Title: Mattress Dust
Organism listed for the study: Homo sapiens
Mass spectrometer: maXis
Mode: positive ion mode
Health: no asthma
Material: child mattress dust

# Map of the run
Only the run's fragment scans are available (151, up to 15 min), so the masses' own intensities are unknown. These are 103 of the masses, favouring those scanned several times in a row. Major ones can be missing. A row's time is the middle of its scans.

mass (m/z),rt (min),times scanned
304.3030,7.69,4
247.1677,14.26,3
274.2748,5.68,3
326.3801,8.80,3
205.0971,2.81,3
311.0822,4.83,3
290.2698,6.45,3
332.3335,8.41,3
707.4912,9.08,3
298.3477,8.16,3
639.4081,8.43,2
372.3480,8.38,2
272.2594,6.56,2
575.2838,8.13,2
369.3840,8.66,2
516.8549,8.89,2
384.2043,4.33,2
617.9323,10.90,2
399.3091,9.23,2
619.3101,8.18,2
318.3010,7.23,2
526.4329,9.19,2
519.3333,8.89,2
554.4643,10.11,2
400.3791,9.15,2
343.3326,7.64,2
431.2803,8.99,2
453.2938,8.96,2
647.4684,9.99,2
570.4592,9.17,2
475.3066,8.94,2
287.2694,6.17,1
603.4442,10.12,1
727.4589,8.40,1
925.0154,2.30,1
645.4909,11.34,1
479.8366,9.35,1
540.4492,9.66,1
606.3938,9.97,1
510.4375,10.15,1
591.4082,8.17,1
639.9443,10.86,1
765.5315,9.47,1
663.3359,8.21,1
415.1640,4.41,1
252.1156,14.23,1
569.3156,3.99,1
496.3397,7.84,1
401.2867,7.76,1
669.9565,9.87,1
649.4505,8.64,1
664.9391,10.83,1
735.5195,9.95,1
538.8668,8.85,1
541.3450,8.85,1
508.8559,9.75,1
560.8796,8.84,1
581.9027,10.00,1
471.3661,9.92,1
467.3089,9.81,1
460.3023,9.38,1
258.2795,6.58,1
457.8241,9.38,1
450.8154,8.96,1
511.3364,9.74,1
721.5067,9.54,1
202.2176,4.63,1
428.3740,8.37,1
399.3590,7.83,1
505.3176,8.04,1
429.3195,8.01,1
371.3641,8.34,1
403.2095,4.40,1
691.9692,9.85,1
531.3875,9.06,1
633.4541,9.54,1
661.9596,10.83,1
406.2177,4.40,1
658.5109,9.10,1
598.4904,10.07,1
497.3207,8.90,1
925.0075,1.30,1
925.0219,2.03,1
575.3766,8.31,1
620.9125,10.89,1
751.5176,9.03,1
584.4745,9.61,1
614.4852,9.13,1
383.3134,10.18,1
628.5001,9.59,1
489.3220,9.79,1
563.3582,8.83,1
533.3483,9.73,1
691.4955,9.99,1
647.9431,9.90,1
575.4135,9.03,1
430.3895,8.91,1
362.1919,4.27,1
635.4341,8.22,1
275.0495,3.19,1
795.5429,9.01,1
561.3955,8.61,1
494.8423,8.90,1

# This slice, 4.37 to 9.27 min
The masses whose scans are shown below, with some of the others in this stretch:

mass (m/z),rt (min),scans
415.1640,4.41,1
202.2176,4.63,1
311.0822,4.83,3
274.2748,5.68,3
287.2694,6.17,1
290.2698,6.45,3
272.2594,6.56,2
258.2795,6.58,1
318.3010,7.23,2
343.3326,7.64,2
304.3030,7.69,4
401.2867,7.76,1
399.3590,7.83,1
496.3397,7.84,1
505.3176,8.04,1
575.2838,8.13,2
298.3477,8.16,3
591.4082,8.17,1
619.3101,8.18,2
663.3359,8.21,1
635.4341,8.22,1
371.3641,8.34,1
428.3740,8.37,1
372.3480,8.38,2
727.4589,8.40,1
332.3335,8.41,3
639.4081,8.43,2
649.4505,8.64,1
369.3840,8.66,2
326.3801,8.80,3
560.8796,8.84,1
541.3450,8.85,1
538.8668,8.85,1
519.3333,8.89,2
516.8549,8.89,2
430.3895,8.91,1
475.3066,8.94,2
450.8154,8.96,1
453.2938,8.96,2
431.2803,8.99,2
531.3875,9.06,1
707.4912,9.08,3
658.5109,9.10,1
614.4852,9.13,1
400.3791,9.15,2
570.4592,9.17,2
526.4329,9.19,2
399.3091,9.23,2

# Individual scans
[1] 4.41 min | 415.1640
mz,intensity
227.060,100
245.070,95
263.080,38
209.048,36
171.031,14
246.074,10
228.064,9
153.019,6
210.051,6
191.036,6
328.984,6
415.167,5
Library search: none. Ranked ion formulas (unconfirmed): C25H23N2O4+, score 0.11.

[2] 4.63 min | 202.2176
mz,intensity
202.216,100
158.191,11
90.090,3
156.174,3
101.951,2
Ion C12H28NO+, likely [M+H]+ of C12H27NO; structure open.
Fragment ions: 202.216 C12H28NO+ (precursor) | 158.191 C10H24N+ (C2H4O lost) | 156.174 C10H22N+ (C2H6O lost) | 90.090 C4H12NO+ (C8H16 lost)

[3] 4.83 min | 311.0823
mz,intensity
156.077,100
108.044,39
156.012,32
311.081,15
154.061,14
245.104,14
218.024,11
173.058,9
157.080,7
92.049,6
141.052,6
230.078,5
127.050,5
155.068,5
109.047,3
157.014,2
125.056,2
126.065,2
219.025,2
Likely Sulfadimethoxine, COc1cc(NS(=O)(=O)c2ccc(N)cc2)nc(OC)n1 (C12H14N4O4S, [M+H]+). Class: Benzene and substituted derivatives.
Candidates for C12H14N4O4S [M+H]+, with the chance of each: Sulfadimethoxine, COc1cc(NS(=O)(=O)c2ccc(N)cc2)nc(OC)n1: 0.79 | sulphamoprine, COc1cc(OC)nc(NS(=O)(=O)c2ccc(N)cc2)n1: 0.09 | Sulfadoxine, COc1ncnc(NS(=O)(=O)c2ccc(N)cc2)c1OC: 0.05 | not listed: 0.07
Fragment ions: 311.081 C12H15N4O4S+ (precursor) | 245.104 C12H13N4O2+ (H2O2S lost) | 156.077 C6H10N3O2+ from *Nc1cc(OC)nc(OC)n1 | 156.012 C6H6NO2S+ from *S(=O)(=O)c1ccc(N)cc1 | 154.061 C6H8N3O2+ from *Nc1cc(OC)nc(OC)n1 | 127.050 C5H7N2O2+ (C7H8N2O2S lost) | 108.044 C6H6NO+ | 92.049 C6H6N+ from *c1ccc(N)cc1

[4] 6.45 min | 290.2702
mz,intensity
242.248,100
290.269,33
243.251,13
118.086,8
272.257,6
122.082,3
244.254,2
Ion C16H36NO3+, likely [M+H]+ of C16H35NO3; structure open. Class: Organonitrogen compounds.
Candidates for C16H35NO3 [M+H]+, with the chance of each: N,N-bis(2-hydroxyethyl)dodecan-1-amine oxide, CCCCCCCCCCCC[N+]([O-])(CCO)CCO: 0.46 | not listed: 0.54
Fragment ions: 290.269 C16H36NO3+ (precursor) | 272.257 C16H34NO2+ (H2O lost) | 242.248 C15H32NO+ (CH4O2 lost) | 118.086 C5H12NO2+ (C11H24O lost)

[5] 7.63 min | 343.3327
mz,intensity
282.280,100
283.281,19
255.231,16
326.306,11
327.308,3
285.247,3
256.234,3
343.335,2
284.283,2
Ion C20H43N2O2+, likely [M+H]+ of C20H42N2O2; structure open.
Fragment ions: 343.335 C20H43N2O2+ (precursor) | 326.306 C20H40NO2+ (NH3 lost) | 282.280 C18H36NO+ (C2H7NO lost) | 255.231 C16H31O2+ (C4H12N2 lost)

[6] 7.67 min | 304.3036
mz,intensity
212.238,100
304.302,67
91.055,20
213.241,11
Ion formula probably C21H38N+.
Fragment ions: 304.302 C21H38N+ (precursor) | 212.238 C14H30N+ (C7H8 lost) | 91.055 C7H7+

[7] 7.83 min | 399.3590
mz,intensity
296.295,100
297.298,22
[M+H]+ of C23H46N2O3; probably pendecamaine, CCCCCCCCCCCCCCCC(=O)NCCC[N+](C)(C)CC(=O)[O-] or a near isomer.
Fragment ions: 296.295 C19H38NO+ (C4H9NO2 lost)

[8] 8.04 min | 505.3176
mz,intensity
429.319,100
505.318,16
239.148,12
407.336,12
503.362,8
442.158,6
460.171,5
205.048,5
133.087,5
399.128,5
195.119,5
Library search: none. Ranked ion formulas (unconfirmed): C26H49O7S+, score 0.09.

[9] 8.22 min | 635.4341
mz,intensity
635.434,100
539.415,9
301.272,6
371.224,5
Ion C31H64NaO11+, likely [M+Na]+ of C31H64O11; structure open. Another ion of the same compound would help confirm this.
Fragment ions: 635.434 C31H64NaO11+ (precursor) | 539.415 C28H59O9+ (C3H5NaO2 lost) | 371.224 C16H35O9+ | 301.272 C18H37O3+

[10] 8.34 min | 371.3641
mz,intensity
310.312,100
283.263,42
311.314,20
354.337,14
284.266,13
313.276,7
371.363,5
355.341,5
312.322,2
Ion C22H47N2O2+, likely [M+H]+ of C22H46N2O2; structure open.
Fragment ions: 371.363 C22H47N2O2+ (precursor) | 354.337 C22H44NO2+ (NH3 lost) | 310.312 C20H40NO+ (C2H7NO lost) | 283.263 C18H35O2+ (C4H12N2 lost)

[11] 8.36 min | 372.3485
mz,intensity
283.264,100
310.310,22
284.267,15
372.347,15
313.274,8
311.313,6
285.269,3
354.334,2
Ion C22H46NO3+, likely [M+H]+ of C22H45NO3; structure open.
Candidates for C22H46NO3 [M]+, with the chance of each: 2-hexadecanoyloxyethyl-(2-hydroxyethyl)-dimethylazanium, CCCCCCCCCCCCCCCC(=O)OCC[N+](C)(C)CCO: 0.11 | not listed: 0.89
Fragment ions: 372.347 C22H46NO3+ (precursor) | 313.274 C19H37O3+ (C3H9N lost) | 310.310 C20H40NO+ (C2H6O2 lost) | 283.264 C18H35O2+ (C4H11NO lost)

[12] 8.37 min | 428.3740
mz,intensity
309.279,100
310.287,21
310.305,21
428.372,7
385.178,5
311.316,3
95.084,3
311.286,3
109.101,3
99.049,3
[M]+ of C25H50NO4; a weak lead is CCCCCCCCC=CCCCCCCCC(=O)OCC[N+](C)(CCO)CCO or something close to it.
Fragment ions: 428.372 C25H50NO4+ (precursor) | 309.279 C20H37O2+ (C5H13NO2 lost)

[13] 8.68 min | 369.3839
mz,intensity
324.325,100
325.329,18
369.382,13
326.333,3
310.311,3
[M+H]+ of C23H48N2O; probably Stearamidopropyl dimethylamine, CCCCCCCCCCCCCCCCCC(=O)NCCCN(C)C or a near isomer. Class: Fatty Acyls.
Fragment ions: 369.382 C23H49N2O+ (precursor) | 324.325 C21H42NO+ (C2H7N lost)

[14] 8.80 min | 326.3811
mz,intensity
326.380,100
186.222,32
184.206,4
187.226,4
The ion is C22H48N+. A better scan would help confirm this.
Fragment ions: 326.380 C22H48N+ (precursor) | 186.222 C12H28N+ (C10H20 lost) | 184.206 C12H26N+ (C10H22 lost)

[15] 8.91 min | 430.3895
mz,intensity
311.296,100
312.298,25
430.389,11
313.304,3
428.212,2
[M]+ of C25H52NO4; a weak lead is bis(2-hydroxyethyl)-methyl-(2-octadecanoyloxyethyl)azanium, CCCCCCCCCCCCCCCCCC(=O)OCC[N+](C)(CCO)CCO or something close to it.
Fragment ions: 430.389 C25H52NO4+ (precursor) | 311.296 C20H39O2+ (C5H13NO2 lost)

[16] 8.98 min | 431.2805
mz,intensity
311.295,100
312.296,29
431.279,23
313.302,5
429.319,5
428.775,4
Ion formula probably C26H39O5+. A better scan would help confirm this.

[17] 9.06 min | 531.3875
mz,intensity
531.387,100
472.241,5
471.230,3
Ion formula probably C27H56NaO8+. Another ion of the same compound would help confirm this.

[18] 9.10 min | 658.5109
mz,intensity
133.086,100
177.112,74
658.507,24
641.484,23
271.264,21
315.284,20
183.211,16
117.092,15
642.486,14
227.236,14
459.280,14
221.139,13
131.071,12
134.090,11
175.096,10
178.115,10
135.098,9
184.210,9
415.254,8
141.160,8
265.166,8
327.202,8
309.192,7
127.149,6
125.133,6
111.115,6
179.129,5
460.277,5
[M+NH4]+ of C33H68O11; a weak lead is C13-Alcohol-10-ethoxylate, CCCCCCCCCCCCCOCCOCCOCCOCCOCCOCCOCCOCCOCCOCCO or something close to it. Class: Organooxygen compounds.
Candidates for C33H68O11 [M+NH4]+, with the chance of each: C13-Alcohol-10-ethoxylate, CCCCCCCCCCCCCOCCOCCOCCOCCOCCOCCOCCOCCOCCOCCO: 0.41 | CC(C)CCCCCCCCCCOCCOCCOCCOCCOCCOCCOCCOCCOCCOCCO: 0.04 | not listed: 0.55
Fragment ions: 658.507 C33H72NO11+ (precursor) | 641.484 C33H69O11+ (NH3 lost) | 460.277 C19H42NO11+ (C14H30 lost) | 459.280 C20H43O11+ (C13H29N lost) | 415.254 C18H39O10+ | 327.202 C14H31O8+ | 309.192 C14H29O7+ | 271.264 C17H35O2+ | 265.166 C12H25O6+ | 227.236 C15H31O+ | 221.139 C10H21O5+ | 183.211 C13H27+ | 179.129 C8H19O4+ | 175.096 C8H15O4+ | 133.086 C6H13O3+ | 131.071 C6H11O3+ | 127.149 C9H19+ | 125.133 C9H17+ | 117.092 C6H13O2+ | 111.115 C8H15+

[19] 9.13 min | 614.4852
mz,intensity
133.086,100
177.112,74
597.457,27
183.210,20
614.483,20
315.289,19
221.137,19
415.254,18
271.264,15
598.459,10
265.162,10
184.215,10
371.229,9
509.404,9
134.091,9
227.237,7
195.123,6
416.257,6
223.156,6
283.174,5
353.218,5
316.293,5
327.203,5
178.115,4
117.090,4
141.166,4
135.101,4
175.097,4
[M+NH4]+ of C31H64O10; a weak lead is CCCCCCCCCCCCCOCCOCCOCCOCCOCCOCCOCCOCCOCCO or something close to it. Class: Organooxygen compounds.
Candidates for C31H64O10 [M+NH4]+, with the chance of each: CCCCCCCCCCCCCOCCOCCOCCOCCOCCOCCOCCOCCOCCO: 0.37 | CC(C)CCCCCCCCCCOCCOCCOCCOCCOCCOCCOCCOCCOCCO: 0.06 | CCCCCCCCCCC(C)COCCOCCOCCOCCOCCOCCOCCOCCOCCO: 0.04 | not listed: 0.53
Fragment ions: 614.483 C31H68NO10+ (precursor) | 597.457 C31H65O10+ (NH3 lost) | 509.404 C27H57O8+ (C4H11NO2 lost) | 415.254 C18H39O10+ (C13H29N lost) | 371.229 C16H35O9+ | 327.203 C14H31O8+ | 315.289 C19H39O3+ | 283.174 C12H27O7+ | 271.264 C17H35O2+ | 265.162 C12H25O6+ | 227.237 C15H31O+ | 223.156 C10H23O5+ | 221.137 C10H21O5+ | 195.123 C8H19O5+ | 183.210 C13H27+ | 175.097 C8H15O4+ | 135.101 C6H15O3+ | 133.086 C6H13O3+ | 117.090 C6H13O2+

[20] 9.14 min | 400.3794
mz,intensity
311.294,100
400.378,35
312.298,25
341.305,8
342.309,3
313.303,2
[M]+ of C24H50NO3; a weak lead is 2-hydroxyethyl-dimethyl-(2-octadecanoyloxyethyl)azanium, CCCCCCCCCCCCCCCCCC(=O)OCC[N+](C)(C)CCO or something close to it.
Fragment ions: 400.378 C24H50NO3+ (precursor) | 341.305 C21H41O3+ (C3H9N lost) | 311.294 C20H39O2+ (C4H11NO lost)

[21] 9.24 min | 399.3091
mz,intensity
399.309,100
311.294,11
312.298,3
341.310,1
[M+Na]+ of C21H44O5; a weak lead is 2-[2-[2-(2-tridecan-7-yloxyethoxy)ethoxy]ethoxy]ethanol, CCCCCCC(CCCCCC)OCCOCCOCCOCCO or something close to it. Class: Organooxygen compounds. Another ion of the same compound would help confirm this.
Fragment ions: 399.309 C21H44NaO5+ (precursor) | 311.294 C20H39O2+

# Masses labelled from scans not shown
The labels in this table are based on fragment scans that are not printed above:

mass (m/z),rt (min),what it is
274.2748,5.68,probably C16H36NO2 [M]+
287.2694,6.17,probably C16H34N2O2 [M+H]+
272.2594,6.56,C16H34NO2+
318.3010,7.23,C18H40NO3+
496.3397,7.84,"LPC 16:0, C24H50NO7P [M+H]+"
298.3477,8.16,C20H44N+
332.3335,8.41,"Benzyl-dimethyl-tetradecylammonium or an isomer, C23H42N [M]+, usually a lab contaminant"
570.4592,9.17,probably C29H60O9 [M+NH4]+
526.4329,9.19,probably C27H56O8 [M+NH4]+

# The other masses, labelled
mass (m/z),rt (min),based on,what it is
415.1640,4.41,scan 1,unlabelled
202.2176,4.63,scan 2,probably C12H27NO [M+H]+
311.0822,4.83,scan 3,"likely Sulfadimethoxine, C12H14N4O4S [M+H]+, often an added standard"
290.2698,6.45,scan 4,probably C16H35NO3 [M+H]+
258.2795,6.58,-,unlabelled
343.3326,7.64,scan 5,probably C20H42N2O2 [M+H]+
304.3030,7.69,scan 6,tentatively C21H38N+
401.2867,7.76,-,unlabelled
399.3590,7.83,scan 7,"likely pendecamaine or an isomer, C23H46N2O3 [M+H]+, usually a lab contaminant"
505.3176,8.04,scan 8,unlabelled
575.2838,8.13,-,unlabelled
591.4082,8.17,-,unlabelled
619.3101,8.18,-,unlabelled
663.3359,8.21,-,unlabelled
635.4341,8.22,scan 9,probably C31H64O11 [M+Na]+
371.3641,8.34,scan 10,probably C22H46N2O2 [M+H]+
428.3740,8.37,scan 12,"tentatively CCCCCCCCC=CCCCCCCCC(=O)OCC[N+](C)(CCO)CCO or an isomer, C25H50NO4 [M]+, usually a lab contaminant"
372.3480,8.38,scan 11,probably C22H45NO3 [M+H]+
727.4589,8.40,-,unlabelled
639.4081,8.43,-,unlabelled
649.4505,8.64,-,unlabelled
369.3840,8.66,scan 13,"likely Stearamidopropyl dimethylamine or an isomer, C23H48N2O [M+H]+, usually a lab contaminant"
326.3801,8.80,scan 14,probably C22H48N+
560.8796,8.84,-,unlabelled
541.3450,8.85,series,"likely a PEG-type polymer or detergent, one of a series 44.026 Da apart in neutral mass"
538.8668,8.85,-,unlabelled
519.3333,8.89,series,"likely a PEG-type polymer or detergent, one of a series 44.026 Da apart in neutral mass"
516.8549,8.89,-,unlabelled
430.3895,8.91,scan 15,"tentatively bis(2-hydroxyethyl)-methyl-(2-octadecanoyloxyethyl)azanium or an isomer, C25H52NO4 [M]+, usually a lab contaminant"
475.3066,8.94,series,"likely a PEG-type polymer or detergent, one of a series 44.026 Da apart in neutral mass"
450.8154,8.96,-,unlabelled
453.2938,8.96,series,"likely a PEG-type polymer or detergent, one of a series 44.026 Da apart in neutral mass"
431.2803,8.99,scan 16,"tentatively C26H39O5+, in a PEG-type series, so probably a contaminant"
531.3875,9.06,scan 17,tentatively C27H56NaO8+
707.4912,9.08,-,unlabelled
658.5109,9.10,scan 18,"tentatively C13-Alcohol-10-ethoxylate or an isomer, C33H68O11 [M+NH4]+, usually a lab contaminant"
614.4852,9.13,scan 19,"tentatively CCCCCCCCCCCCCOCCOCCOCCOCCOCCOCCOCCOCCOCCO or an isomer, C31H64O10 [M+NH4]+, usually a lab contaminant"
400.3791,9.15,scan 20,"tentatively 2-hydroxyethyl-dimethyl-(2-octadecanoyloxyethyl)azanium or an isomer, C24H50NO3 [M]+, usually a lab contaminant"
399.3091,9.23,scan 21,"tentatively 2-[2-[2-(2-tridecan-7-yloxyethoxy)ethoxy]ethoxy]ethanol or an isomer, C21H44O5 [M+Na]+, usually a lab contaminant"